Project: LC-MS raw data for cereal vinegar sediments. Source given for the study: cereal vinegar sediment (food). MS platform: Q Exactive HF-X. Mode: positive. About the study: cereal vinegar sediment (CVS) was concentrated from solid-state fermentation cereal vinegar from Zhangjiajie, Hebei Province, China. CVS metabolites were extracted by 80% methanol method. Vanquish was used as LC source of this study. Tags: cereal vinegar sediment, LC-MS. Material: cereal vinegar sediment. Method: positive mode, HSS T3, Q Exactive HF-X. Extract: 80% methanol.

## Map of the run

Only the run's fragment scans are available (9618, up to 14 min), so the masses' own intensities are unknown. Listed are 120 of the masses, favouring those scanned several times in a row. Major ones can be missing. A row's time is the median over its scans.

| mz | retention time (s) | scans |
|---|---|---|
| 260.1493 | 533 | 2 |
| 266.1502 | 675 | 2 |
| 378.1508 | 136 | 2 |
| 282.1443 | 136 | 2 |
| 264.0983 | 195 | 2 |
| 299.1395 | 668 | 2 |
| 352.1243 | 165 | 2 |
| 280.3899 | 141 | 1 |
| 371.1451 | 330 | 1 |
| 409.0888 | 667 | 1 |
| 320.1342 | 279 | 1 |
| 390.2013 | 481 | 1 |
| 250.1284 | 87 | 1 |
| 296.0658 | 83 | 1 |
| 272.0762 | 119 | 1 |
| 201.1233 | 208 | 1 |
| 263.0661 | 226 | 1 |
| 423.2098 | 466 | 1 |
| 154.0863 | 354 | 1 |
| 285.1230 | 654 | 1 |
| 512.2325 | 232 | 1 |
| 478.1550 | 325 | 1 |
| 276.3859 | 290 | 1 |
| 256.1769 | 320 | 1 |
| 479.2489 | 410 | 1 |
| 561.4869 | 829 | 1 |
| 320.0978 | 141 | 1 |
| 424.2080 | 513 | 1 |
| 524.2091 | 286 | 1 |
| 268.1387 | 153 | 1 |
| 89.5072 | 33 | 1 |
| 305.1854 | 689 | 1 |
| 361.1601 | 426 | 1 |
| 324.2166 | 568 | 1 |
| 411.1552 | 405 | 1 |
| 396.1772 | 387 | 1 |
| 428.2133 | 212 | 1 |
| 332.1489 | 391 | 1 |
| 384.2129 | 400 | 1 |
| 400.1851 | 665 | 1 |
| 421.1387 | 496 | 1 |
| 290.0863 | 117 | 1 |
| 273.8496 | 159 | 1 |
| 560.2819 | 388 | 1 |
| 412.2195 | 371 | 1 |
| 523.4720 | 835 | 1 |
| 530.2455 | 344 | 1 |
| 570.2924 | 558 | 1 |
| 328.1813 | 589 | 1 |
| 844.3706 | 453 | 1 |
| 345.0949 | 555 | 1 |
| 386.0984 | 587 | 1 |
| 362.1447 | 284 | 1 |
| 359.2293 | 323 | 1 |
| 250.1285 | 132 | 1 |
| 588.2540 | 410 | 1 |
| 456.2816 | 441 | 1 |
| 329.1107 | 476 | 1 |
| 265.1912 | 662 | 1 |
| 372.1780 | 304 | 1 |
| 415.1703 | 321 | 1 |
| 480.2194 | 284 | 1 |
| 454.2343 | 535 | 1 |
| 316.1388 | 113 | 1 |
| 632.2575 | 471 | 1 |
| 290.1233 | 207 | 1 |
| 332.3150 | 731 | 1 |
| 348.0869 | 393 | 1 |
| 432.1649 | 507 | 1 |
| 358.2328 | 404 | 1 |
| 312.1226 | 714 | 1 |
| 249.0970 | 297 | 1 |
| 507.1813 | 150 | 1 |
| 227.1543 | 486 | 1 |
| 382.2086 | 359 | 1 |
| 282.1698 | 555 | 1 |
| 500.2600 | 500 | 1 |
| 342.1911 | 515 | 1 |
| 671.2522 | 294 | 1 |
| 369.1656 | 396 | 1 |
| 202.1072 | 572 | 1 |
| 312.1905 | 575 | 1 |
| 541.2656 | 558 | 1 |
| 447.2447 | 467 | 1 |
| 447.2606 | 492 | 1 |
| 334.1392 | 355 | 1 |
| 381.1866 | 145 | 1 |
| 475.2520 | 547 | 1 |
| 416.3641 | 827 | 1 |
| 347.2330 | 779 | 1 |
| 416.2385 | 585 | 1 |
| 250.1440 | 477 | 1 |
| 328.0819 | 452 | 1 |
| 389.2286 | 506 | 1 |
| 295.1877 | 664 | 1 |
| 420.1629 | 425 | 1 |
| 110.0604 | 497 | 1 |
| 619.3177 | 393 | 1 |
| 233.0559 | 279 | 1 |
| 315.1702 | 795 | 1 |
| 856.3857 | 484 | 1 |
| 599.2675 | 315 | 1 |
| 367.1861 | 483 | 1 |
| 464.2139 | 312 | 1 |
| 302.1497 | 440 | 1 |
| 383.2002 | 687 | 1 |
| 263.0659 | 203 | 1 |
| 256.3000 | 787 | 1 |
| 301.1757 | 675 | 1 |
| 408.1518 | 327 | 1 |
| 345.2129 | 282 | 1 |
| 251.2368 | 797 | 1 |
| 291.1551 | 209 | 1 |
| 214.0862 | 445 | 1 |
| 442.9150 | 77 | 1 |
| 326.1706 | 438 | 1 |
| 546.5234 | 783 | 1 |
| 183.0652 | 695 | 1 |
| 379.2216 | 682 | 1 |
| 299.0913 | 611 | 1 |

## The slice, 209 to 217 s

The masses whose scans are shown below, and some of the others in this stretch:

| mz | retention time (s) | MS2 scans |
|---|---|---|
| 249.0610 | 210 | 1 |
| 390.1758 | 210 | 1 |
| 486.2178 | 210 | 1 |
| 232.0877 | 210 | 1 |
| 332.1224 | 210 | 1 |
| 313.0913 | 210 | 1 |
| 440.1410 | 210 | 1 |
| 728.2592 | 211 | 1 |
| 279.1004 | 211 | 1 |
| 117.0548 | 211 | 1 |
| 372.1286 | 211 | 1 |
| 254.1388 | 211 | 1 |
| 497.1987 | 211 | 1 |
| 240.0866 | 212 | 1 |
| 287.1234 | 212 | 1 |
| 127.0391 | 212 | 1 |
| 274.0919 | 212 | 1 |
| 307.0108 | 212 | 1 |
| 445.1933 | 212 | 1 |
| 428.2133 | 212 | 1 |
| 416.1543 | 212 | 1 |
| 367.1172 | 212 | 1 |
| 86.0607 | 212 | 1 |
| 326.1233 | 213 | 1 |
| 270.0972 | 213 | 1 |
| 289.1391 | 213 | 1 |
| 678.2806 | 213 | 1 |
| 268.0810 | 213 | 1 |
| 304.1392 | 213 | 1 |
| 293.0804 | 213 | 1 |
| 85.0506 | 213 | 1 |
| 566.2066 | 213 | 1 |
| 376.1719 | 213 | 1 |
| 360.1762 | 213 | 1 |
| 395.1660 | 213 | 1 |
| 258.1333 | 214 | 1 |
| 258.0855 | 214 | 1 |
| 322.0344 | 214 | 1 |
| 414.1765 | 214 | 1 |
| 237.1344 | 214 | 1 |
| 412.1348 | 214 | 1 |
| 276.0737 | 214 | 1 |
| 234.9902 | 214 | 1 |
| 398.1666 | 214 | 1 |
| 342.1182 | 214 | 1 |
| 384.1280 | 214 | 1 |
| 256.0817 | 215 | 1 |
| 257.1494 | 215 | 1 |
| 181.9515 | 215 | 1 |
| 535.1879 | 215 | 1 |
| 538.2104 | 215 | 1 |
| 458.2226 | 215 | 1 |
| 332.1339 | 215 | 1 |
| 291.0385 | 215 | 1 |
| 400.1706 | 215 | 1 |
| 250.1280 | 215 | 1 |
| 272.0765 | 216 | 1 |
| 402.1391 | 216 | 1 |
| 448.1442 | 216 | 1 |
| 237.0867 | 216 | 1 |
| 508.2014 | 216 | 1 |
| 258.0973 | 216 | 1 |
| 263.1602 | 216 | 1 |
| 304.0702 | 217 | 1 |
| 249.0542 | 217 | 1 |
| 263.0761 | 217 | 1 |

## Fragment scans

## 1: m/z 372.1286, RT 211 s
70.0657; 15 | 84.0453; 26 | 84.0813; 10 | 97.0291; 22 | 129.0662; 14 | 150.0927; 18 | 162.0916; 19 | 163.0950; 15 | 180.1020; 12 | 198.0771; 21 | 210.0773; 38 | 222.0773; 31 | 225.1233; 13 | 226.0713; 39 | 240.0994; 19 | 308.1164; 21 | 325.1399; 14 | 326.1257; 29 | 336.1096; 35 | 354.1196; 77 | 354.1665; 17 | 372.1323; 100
The ion is C16H22NO9+.
Assigned peaks: 70.0657 C4H8N+ | 84.0453 C4H6NO+ | 84.0813 C5H10N+ | 97.0291 C5H5O2+ | 150.0927 C9H12NO+ | 162.0916 C10H12NO+ | 180.1020 C10H14NO2+ | 198.0771 C9H12NO4+ | 210.0773 C10H12NO4+ | 222.0773 C11H12NO4+ | 226.0713 C10H12NO5+ | 240.0994 C12H16O5+• | 326.1257 C15H20NO7+ | 336.1096 C16H18NO7+ | 354.1196 C16H20NO8+ | 372.1323 precursor

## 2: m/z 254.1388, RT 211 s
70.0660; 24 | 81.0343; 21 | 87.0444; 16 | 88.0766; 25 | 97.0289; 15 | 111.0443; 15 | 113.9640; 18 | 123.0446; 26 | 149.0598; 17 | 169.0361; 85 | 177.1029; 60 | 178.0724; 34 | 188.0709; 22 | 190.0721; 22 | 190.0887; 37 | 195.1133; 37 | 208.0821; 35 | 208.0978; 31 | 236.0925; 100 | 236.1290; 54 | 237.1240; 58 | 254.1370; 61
C13H20NO4+; most likely C13H19NO4 as [M+H]+. No structure assigned.

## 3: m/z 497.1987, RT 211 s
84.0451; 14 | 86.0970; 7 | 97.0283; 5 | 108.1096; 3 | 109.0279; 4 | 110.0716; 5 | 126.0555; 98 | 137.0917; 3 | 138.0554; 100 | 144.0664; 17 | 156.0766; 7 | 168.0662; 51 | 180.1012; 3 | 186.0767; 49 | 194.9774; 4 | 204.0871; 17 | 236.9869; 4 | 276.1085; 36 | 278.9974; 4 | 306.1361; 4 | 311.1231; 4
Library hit: (NAG)(NAM)-None; C19H32N2O13; [M+H]+; CC(=O)NC1C(OC2C(CO)OC(O)C(NC(C)=O)C2OC(C)C(=O)O)OC(CO)C(O)C1O.
Assigned peaks: 84.0451 C4H6NO+ | 126.0555 C6H8NO2+ | 138.0554 C7H8NO2+ | 144.0664 C6H10NO3+ | 168.0662 C8H10NO3+ | 186.0767 C8H12NO4+ | 204.0871 C8H14NO5+ HexNAc oxonium | 276.1085 C11H18NO7+ (piece *C1C(CO)OC(O)C(NC(C)=O)C1OC(C)C(=O)O)

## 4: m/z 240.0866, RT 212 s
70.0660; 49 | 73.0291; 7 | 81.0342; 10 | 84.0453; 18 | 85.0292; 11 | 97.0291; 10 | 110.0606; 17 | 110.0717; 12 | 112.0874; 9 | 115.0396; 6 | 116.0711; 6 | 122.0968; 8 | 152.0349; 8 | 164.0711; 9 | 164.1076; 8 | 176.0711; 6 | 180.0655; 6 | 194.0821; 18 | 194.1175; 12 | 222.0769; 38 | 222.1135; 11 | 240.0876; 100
The ion is C11H14NO5+.
Assigned peaks: 70.0660 C4H8N+ | 73.0291 C3H5O2+ | 81.0342 C5H5O+ | 84.0453 C4H6NO+ | 85.0292 C4H5O2+ | 97.0291 C5H5O2+ | 110.0606 C6H8NO+ | 115.0396 C5H7O3+ | 116.0711 C5H10NO2+ | 122.0968 C8H12N+ | 152.0349 C7H6NO3+ | 164.0711 C9H10NO2+ | 176.0711 C10H10NO2+ | 180.0655 C9H10NO3+ | 194.0821 C10H12NO3+ | 222.0769 C11H12NO4+ | 240.0876 precursor

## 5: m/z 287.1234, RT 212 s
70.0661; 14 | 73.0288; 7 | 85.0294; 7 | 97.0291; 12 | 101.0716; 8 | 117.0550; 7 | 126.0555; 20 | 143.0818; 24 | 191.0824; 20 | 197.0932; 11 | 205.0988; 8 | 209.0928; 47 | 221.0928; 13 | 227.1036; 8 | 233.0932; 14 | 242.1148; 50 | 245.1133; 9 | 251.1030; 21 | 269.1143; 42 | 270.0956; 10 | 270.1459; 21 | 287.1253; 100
The ion is C12H19N2O6+. This ion alone may not settle the call.
Assigned peaks: 70.0661 C4H8N+ | 73.0288 C3H5O2+ | 85.0294 C4H5O2+ | 97.0291 C5H5O2+ | 101.0716 C4H9N2O+ | 117.0550 C5H9O3+ | 126.0555 C6H8NO2+ | 143.0818 C6H11N2O2+ | 191.0824 C10H11N2O2+ | 197.0932 C9H13N2O3+ | 205.0988 C11H13N2O2+ | 209.0928 C10H13N2O3+ | 221.0928 C11H13N2O3+ | 227.1036 C10H15N2O4+ | 233.0932 C12H13N2O3+ | 251.1030 C12H15N2O4+ | 269.1143 C12H17N2O5+ | 287.1253 precursor

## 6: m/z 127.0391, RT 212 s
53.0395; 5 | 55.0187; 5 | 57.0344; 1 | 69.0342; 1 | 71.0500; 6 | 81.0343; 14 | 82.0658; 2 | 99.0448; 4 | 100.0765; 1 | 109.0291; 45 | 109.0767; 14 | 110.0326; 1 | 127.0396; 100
The ion is C6H7O3+. Possibly formed in the source.
Assigned peaks: 53.0395 C4H5+ | 55.0187 C3H3O+ | 71.0500 C4H7O+ | 81.0343 C5H5O+ | 99.0448 C5H7O2+ | 109.0291 C6H5O2+ | 127.0396 precursor

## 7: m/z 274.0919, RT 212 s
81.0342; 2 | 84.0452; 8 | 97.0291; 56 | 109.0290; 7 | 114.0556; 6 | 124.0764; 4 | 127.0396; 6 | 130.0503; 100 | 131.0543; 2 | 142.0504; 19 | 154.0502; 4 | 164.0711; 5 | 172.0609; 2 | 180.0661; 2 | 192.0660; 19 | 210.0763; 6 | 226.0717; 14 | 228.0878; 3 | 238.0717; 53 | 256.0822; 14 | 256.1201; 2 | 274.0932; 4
The ion is C11H16NO7+. Likely class: Carboxylic acids and derivatives.
Ranked candidates for C11H17NO8 [M+H-H2O]+: N-Fructosyl pyroglutamate, O=C(O)C1CCC(=O)N1CC1(O)OC(CO)C(O)C1O: 0.12 | O=C(O)C1CCC(=O)N1CC1(O)OCC(O)C(O)C1O: 0.07 | O=C(CN1C(=O)CCC1C(=O)O)C(O)C(O)C(O)CO: 0.04 | none of these: 0.77
Assigned peaks: 84.0452 C4H6NO+ | 97.0291 C5H5O2+ | 109.0290 C6H5O2+ | 114.0556 C5H8NO2+ | 124.0764 C7H10NO+ | 127.0396 C6H7O3+ | 130.0503 C5H8NO3+ | 142.0504 C6H8NO3+ | 154.0502 C7H8NO3+ | 164.0711 C9H10NO2+ | 192.0660 C10H10NO3+ | 210.0763 C10H12NO4+ | 226.0717 C10H12NO5+ | 238.0717 C11H12NO5+ | 256.0822 C11H14NO6+ | 274.0932 precursor

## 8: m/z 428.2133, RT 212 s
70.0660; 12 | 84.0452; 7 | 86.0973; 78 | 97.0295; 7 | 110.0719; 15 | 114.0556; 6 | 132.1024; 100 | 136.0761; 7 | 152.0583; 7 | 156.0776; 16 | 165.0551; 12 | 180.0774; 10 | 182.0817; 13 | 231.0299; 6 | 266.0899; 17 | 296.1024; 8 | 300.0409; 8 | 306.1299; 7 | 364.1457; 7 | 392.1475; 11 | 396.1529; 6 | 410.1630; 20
By mass alone: 156.0776 C6H10N3O2+, 136.0761 C8H10NO+, 132.1024 C6H14NO2+, 114.0556 C5H8NO2+, 110.0719 C5H8N3+, 97.0295 C5H5O2+, 86.0973 C5H12N+, 84.0452 C4H6NO+, 70.0660 C4H8N+.

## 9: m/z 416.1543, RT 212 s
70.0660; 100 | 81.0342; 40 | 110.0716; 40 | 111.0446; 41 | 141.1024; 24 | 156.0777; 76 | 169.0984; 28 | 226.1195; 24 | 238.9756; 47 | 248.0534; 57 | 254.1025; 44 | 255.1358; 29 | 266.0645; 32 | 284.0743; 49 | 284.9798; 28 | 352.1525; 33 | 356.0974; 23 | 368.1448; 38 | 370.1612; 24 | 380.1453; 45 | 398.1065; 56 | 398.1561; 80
Neutral losses: C6H10O5 to 254.1025. By mass alone: 169.0984 C8H13N2O2+, 156.0777 C6H10N3O2+, 111.0446 C6H7O2+, 110.0716 C5H8N3+, 81.0342 C5H5O+, 70.0660 C4H8N+.

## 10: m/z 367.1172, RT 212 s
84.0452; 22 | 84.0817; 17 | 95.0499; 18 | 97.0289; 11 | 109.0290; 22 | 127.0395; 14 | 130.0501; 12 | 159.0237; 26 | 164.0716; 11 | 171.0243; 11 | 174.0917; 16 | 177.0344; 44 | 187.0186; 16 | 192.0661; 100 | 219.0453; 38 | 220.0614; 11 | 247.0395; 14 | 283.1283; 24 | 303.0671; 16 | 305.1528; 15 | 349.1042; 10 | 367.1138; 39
Formula candidates: C13H23N2O8S+, score 0.71. Top candidate: [M+H]+ of C13H22N2O8S. If C13H23N2O8S+: fragments: 303.0671 C11H15N2O6S+, 247.0395 C8H11N2O5S+, 220.0614 C11H10NO4+, 219.0453 C7H11N2O4S+, 192.0661 C10H10NO3+, 187.0186 C6H7N2O3S+, 174.0917 C11H12NO+, 164.0716 C9H10NO2+, 130.0501 C5H8NO3+, 127.0395 C6H7O3+, 109.0290 C6H5O2+, 97.0289 C5H5O2+, 95.0499 C6H7O+, 84.0817 C5H10N+, 84.0452 C4H6NO+.

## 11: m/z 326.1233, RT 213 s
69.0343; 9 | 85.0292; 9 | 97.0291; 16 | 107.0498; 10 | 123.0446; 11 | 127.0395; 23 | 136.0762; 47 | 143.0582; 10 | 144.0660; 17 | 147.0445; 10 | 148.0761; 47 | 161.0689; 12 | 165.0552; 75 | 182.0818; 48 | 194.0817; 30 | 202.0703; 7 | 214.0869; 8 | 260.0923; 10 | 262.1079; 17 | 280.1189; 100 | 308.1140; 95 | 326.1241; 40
The ion is C15H20NO7+. Likely class: Carboxylic acids and derivatives.
Assigned peaks: 69.0343 C4H5O+ | 85.0292 C4H5O2+ | 97.0291 C5H5O2+ | 107.0498 C7H7O+ | 123.0446 C7H7O2+ | 127.0395 C6H7O3+ | 136.0762 C8H10NO+ | 144.0660 C6H10NO3+ | 147.0445 C9H7O2+ | 148.0761 C9H10NO+ | 165.0552 C9H9O3+ | 182.0818 C9H12NO3+ | 194.0817 C10H12NO3+ | 214.0869 C13H12NO2+ | 260.0923 C14H14NO4+ | 262.1079 C14H16NO4+ | 280.1189 C14H18NO5+ | 308.1140 C15H18NO6+ | 326.1241 precursor

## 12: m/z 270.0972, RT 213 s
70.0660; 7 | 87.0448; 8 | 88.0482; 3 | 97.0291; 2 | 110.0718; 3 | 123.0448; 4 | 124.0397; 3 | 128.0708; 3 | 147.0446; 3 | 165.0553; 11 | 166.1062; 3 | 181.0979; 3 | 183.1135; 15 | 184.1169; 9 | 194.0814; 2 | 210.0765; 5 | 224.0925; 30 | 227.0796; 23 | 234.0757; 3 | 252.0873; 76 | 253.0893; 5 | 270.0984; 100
The ion is C12H16NO6+.
Assigned peaks: 70.0660 C4H8N+ | 87.0448 C4H7O2+ | 123.0448 C7H7O2+ | 124.0397 C6H6NO2+ | 128.0708 C6H10NO2+ | 147.0446 C9H7O2+ | 165.0553 C9H9O3+ | 210.0765 C10H12NO4+ | 224.0925 C11H14NO4+ | 227.0796 C10H13NO5+• | 252.0873 C12H14NO5+ | 270.0984 precursor

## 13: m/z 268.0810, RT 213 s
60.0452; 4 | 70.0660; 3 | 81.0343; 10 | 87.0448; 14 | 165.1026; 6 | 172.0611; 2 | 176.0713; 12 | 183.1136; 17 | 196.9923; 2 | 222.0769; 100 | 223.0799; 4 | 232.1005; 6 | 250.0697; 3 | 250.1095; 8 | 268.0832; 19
The ion is C12H14NO6+.
Assigned peaks: 81.0343 C5H5O+ | 87.0448 C4H7O2+ | 176.0713 C10H10NO2+ | 222.0769 C11H12NO4+ | 268.0832 precursor

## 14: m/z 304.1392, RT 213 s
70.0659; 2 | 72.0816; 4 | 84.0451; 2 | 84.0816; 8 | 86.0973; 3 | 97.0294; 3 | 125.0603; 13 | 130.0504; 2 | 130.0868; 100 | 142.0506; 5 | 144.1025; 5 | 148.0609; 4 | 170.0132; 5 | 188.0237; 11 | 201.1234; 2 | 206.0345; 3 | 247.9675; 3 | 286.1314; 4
Best ion formula, uncertain: C13H22NO7+.
Assigned peaks: 84.0816 C5H10N+ | 125.0603 C7H9O2+ | 130.0868 C6H12NO2+ | 142.0506 C6H8NO3+ | 144.1025 C7H14NO2+

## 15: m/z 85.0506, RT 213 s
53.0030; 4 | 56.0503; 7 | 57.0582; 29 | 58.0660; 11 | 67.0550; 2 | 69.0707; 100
Unassigned.

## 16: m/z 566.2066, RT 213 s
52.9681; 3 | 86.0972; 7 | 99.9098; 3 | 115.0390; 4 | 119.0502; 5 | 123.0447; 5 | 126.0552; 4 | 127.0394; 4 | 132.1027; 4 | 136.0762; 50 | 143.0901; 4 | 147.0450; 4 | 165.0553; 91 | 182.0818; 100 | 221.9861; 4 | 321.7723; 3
Formula candidates: C23H36NO15+, score 0.63; C21H37NNaO15+, score 0.11. If C23H36NO15+: peaks explained: 182.0818 C9H12NO3+, 165.0553 C9H9O3+, 147.0450 C9H7O2+, 127.0394 C6H7O3+, 123.0447 C7H7O2+, 119.0502 C8H7O+, 115.0390 C5H7O3+.

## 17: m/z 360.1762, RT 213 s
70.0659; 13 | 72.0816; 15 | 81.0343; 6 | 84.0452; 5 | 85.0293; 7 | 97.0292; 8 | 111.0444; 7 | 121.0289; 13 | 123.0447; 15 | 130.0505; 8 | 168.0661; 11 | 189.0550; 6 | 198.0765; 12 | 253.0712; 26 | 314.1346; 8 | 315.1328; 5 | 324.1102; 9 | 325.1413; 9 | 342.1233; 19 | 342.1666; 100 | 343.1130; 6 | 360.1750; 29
Formula C15H25N3O7 ([M+H]+), rings plus double bonds: 5. No structure assigned.
Assigned peaks: 70.0659 C4H8N+ | 72.0816 C4H10N+ | 81.0343 C5H5O+ | 84.0452 C4H6NO+ | 85.0293 C4H5O2+ | 97.0292 C5H5O2+ | 111.0444 C6H7O2+ | 121.0289 C7H5O2+ | 123.0447 C7H7O2+ | 130.0505 C5H8NO3+ | 168.0661 C8H10NO3+ | 189.0550 C11H9O3+ | 198.0765 C9H12NO4+ | 253.0712 C12H13O6+ | 325.1413 C15H21N2O6+ | 342.1666 C15H24N3O6+ | 360.1750 precursor

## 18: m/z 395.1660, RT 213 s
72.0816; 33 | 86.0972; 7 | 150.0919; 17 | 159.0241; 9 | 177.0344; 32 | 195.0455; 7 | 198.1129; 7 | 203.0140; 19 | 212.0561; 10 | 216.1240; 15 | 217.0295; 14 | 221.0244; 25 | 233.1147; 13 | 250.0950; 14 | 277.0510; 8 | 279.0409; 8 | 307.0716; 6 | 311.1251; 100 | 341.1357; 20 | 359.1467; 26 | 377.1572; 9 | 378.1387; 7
C15H27N2O10+; most likely C15H26N2O10 as [M+H]+. No structure assigned.
Assigned peaks: 72.0816 C4H10N+ | 86.0972 C5H12N+ | 150.0919 C9H12NO+ | 195.0455 C13H7O2+ | 198.1129 C10H16NO3+ | 212.0561 C9H10NO5+ | 216.1240 C10H18NO4+ | 233.1147 C9H17N2O5+ | 250.0950 C12H14N2O4+• | 311.1251 C14H19N2O6+ | 341.1357 C15H21N2O7+ | 359.1467 C15H23N2O8+ | 377.1572 C15H25N2O9+

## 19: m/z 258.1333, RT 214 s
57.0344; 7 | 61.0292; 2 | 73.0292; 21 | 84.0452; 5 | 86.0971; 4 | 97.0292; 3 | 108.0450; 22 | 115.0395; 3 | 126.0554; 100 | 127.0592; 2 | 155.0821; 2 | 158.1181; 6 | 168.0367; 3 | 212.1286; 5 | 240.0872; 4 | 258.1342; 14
The ion is C12H20NO5+.
Assigned peaks: 57.0344 C3H5O+ | 73.0292 C3H5O2+ | 84.0452 C4H6NO+ | 86.0971 C5H12N+ | 108.0450 C6H6NO+ | 126.0554 C6H8NO2+ | 158.1181 C8H16NO2+ | 212.1286 C11H18NO3+ | 258.1342 precursor

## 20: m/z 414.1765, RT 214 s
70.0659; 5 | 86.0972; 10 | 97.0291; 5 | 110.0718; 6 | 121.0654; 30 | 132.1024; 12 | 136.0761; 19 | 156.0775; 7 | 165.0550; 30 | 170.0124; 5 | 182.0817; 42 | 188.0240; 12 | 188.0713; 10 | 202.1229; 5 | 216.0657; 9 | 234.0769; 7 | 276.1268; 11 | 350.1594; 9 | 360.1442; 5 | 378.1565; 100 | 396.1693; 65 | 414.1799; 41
C19H28NO9+; most likely C19H27NO9 as [M+H]+. No structure assigned.
Assigned peaks: 70.0659 C4H8N+ | 86.0972 C5H12N+ | 97.0291 C5H5O2+ | 121.0654 C8H9O+ | 132.1024 C6H14NO2+ | 136.0761 C8H10NO+ | 165.0550 C9H9O3+ | 182.0817 C9H12NO3+ | 188.0713 C11H10NO2+ | 202.1229 C13H16NO+ | 216.0657 C12H10NO3+ | 234.0769 C12H12NO4+ | 378.1565 C19H24NO7+ | 414.1799 precursor

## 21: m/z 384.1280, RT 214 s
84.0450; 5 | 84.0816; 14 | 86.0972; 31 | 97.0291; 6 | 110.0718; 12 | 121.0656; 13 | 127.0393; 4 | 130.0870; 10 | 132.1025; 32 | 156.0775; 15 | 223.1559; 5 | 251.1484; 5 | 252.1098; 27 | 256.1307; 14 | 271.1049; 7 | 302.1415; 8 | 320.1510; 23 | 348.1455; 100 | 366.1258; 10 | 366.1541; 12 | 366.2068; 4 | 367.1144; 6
By mass alone: 156.0775 C6H10N3O2+, 132.1025 C6H14NO2+, 130.0870 C6H12NO2+, 121.0656 C8H9O+, 110.0718 C5H8N3+, 97.0291 C5H5O2+, 86.0972 C5H12N+, 84.0816 C5H10N+.

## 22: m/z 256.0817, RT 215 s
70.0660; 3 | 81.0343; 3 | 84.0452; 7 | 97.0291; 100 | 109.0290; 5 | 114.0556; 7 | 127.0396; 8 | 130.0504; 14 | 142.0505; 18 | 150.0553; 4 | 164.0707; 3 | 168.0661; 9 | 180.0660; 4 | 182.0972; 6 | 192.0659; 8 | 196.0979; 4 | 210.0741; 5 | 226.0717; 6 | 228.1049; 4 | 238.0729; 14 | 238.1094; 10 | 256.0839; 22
The ion is C11H14NO6+. Likely class: Carboxylic acids and derivatives.
Assigned peaks: 84.0452 C4H6NO+ | 97.0291 C5H5O2+ | 109.0290 C6H5O2+ | 114.0556 C5H8NO2+ | 127.0396 C6H7O3+ | 130.0504 C5H8NO3+ | 142.0505 C6H8NO3+ | 150.0553 C8H8NO2+ | 168.0661 C8H10NO3+ | 192.0659 C10H10NO3+ | 226.0717 C10H12NO5+ | 238.0729 C11H12NO5+ | 256.0839 precursor

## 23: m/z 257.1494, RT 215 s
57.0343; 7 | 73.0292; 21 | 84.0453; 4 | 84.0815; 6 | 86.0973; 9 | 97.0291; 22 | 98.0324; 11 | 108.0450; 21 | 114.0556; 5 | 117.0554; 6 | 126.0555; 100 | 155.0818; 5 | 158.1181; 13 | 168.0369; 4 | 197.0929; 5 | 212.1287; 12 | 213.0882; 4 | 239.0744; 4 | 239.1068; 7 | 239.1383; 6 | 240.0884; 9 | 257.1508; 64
Best ion formula, uncertain: C12H21N2O4+.
Assigned peaks: 57.0343 C3H5O+ | 73.0292 C3H5O2+ | 84.0815 C5H10N+ | 86.0973 C5H12N+ | 97.0291 C5H5O2+ | 108.0450 C6H6NO+ | 114.0556 C5H8NO2+ | 117.0554 C5H9O3+ | 126.0555 C6H8NO2+ | 155.0818 C7H11N2O2+ | 158.1181 C8H16NO2+ | 197.0929 C9H13N2O3+ | 212.1287 C11H18NO3+ | 213.0882 C9H13N2O4+ | 257.1508 precursor

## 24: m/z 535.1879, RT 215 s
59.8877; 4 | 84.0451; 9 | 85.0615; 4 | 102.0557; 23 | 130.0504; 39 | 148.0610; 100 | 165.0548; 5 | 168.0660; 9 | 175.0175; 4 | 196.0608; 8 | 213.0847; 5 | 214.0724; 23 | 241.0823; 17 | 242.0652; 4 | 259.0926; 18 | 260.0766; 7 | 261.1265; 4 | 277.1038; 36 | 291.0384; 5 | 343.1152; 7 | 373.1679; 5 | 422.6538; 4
C20H31N4O13+; most likely C20H30N4O13 as [M+H]+. No structure assigned.
Ranked candidates for C20H30N4O13 [M+H]+: NC(CCC(=O)NC(CCC(=O)NC(CCC(=O)NC(CCC(=O)O)C(=O)O)C(=O)O)C(=O)O)C(=O)O (in silico): 0.15 | NC(CCC(=O)NC(CCC(=O)NC(CCC(=O)O)C(=O)NC(CCC(=O)O)C(=O)O)C(=O)O)C(=O)O: 0.14 | NC(CCC(=O)NC(CCC(=O)O)C(=O)NC(CCC(=O)NC(CCC(=O)O)C(=O)O)C(=O)O)C(=O)O: 0.10 | none of these: 0.61
Assigned peaks: 84.0451 C4H6NO+ | 102.0557 C4H8NO2+ | 130.0504 C5H8NO3+ | 148.0610 C5H10NO4+ | 165.0548 C9H9O3+ | 168.0660 C8H10NO3+ | 196.0608 C9H10NO4+ | 213.0847 C4H13N4O6+ | 214.0724 C9H12NO5+ | 241.0823 C10H13N2O5+ | 277.1038 C10H17N2O7+ | 343.1152 C14H19N2O8+

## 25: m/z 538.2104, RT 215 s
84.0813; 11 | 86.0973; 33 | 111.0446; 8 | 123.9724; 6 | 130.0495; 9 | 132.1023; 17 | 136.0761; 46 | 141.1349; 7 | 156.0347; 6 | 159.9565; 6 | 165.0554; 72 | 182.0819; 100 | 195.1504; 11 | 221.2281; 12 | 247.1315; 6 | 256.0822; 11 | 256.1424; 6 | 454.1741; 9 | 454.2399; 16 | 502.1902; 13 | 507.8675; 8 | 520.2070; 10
Best ion formula, uncertain: C20H37NNaO14+. This ion alone may not settle the call.
Assigned peaks: 84.0813 C5H10N+ | 86.0973 C5H12N+ | 111.0446 C6H7O2+ | 130.0495 C5H8NO3+ | 132.1023 C6H14NO2+ | 136.0761 C8H10NO+ | 165.0554 C9H9O3+ | 182.0819 C9H12NO3+ | 221.2281 C16H29+ | 247.1315 C13H20NaO3+ | 256.0822 C11H14NO6+

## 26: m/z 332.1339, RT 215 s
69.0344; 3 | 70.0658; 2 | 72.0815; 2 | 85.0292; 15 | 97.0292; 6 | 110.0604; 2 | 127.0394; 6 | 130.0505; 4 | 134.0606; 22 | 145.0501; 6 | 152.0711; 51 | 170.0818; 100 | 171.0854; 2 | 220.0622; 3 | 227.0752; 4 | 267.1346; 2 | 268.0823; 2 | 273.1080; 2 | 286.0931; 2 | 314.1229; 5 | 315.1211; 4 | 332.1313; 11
The ion is C14H22NO8+.
Assigned peaks: 85.0292 C4H5O2+ | 97.0292 C5H5O2+ | 127.0394 C6H7O3+ | 134.0606 C8H8NO+ | 145.0501 C6H9O4+ | 152.0711 C8H10NO2+ | 170.0818 C8H12NO3+

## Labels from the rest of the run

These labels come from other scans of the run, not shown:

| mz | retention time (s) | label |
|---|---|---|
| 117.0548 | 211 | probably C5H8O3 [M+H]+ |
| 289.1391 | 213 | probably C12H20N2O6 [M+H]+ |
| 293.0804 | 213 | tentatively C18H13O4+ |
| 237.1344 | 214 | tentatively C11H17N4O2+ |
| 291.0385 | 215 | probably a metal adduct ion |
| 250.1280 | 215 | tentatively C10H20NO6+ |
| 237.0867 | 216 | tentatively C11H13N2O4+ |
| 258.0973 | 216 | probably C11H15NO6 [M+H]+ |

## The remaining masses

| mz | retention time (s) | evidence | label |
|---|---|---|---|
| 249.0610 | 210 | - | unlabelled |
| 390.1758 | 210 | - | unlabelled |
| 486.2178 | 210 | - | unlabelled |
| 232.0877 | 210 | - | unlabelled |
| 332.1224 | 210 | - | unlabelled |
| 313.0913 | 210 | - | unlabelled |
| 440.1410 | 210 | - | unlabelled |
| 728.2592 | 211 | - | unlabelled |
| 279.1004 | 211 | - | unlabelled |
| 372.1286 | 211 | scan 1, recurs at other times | C16H22NO9+ (perhaps background, or a peak's tail) |
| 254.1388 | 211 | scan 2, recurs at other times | probably C13H19NO4 [M+H]+ (perhaps background, or a peak's tail) |
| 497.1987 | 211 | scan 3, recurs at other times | putatively (NAG)(NAM)-None, C19H32N2O13 [M+H]+ (perhaps background, or a peak's tail) |
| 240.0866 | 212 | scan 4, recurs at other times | C11H14NO5+ (perhaps background, or a peak's tail) |
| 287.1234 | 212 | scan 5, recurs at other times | probably C12H19N2O6+ (perhaps background, or a peak's tail) |
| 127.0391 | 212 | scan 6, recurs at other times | C6H7O3+ (perhaps background, or a peak's tail) |
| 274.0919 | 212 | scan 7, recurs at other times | C11H16NO7+ (perhaps background, or a peak's tail) |
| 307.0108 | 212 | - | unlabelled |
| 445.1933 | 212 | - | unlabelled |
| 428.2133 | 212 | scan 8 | unlabelled |
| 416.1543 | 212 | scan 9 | unlabelled |
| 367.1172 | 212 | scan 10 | unlabelled |
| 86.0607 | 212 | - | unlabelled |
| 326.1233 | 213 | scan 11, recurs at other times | C15H20NO7+ (perhaps background, or a peak's tail) |
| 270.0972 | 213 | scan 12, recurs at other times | C12H16NO6+ (perhaps background, or a peak's tail) |
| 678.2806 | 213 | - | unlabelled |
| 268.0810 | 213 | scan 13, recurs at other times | C12H14NO6+ (perhaps background, or a peak's tail) |
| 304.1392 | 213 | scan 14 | tentatively C13H22NO7+ |
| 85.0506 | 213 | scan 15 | unlabelled |
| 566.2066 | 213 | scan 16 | unlabelled |
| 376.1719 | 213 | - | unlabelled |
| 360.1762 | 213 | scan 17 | probably C15H25N3O7 [M+H]+ |
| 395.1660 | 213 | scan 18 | probably C15H26N2O10 [M+H]+ |
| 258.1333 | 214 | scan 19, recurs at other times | C12H20NO5+ (perhaps background, or a peak's tail) |
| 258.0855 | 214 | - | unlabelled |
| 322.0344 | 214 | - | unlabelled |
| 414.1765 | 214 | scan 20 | probably C19H27NO9 [M+H]+ |
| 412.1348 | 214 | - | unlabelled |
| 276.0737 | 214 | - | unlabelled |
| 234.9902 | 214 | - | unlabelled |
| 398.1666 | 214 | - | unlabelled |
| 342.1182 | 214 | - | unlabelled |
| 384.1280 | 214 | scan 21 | unlabelled |
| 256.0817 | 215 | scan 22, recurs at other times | C11H14NO6+ (perhaps background, or a peak's tail) |
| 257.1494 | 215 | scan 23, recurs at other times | tentatively C12H21N2O4+ (perhaps background, or a peak's tail) |
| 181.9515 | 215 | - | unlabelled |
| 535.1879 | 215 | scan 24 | probably C20H30N4O13 [M+H]+ |
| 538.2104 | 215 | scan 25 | tentatively C20H37NNaO14+ |
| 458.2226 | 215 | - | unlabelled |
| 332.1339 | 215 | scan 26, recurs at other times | C14H22NO8+ (perhaps background, or a peak's tail) |
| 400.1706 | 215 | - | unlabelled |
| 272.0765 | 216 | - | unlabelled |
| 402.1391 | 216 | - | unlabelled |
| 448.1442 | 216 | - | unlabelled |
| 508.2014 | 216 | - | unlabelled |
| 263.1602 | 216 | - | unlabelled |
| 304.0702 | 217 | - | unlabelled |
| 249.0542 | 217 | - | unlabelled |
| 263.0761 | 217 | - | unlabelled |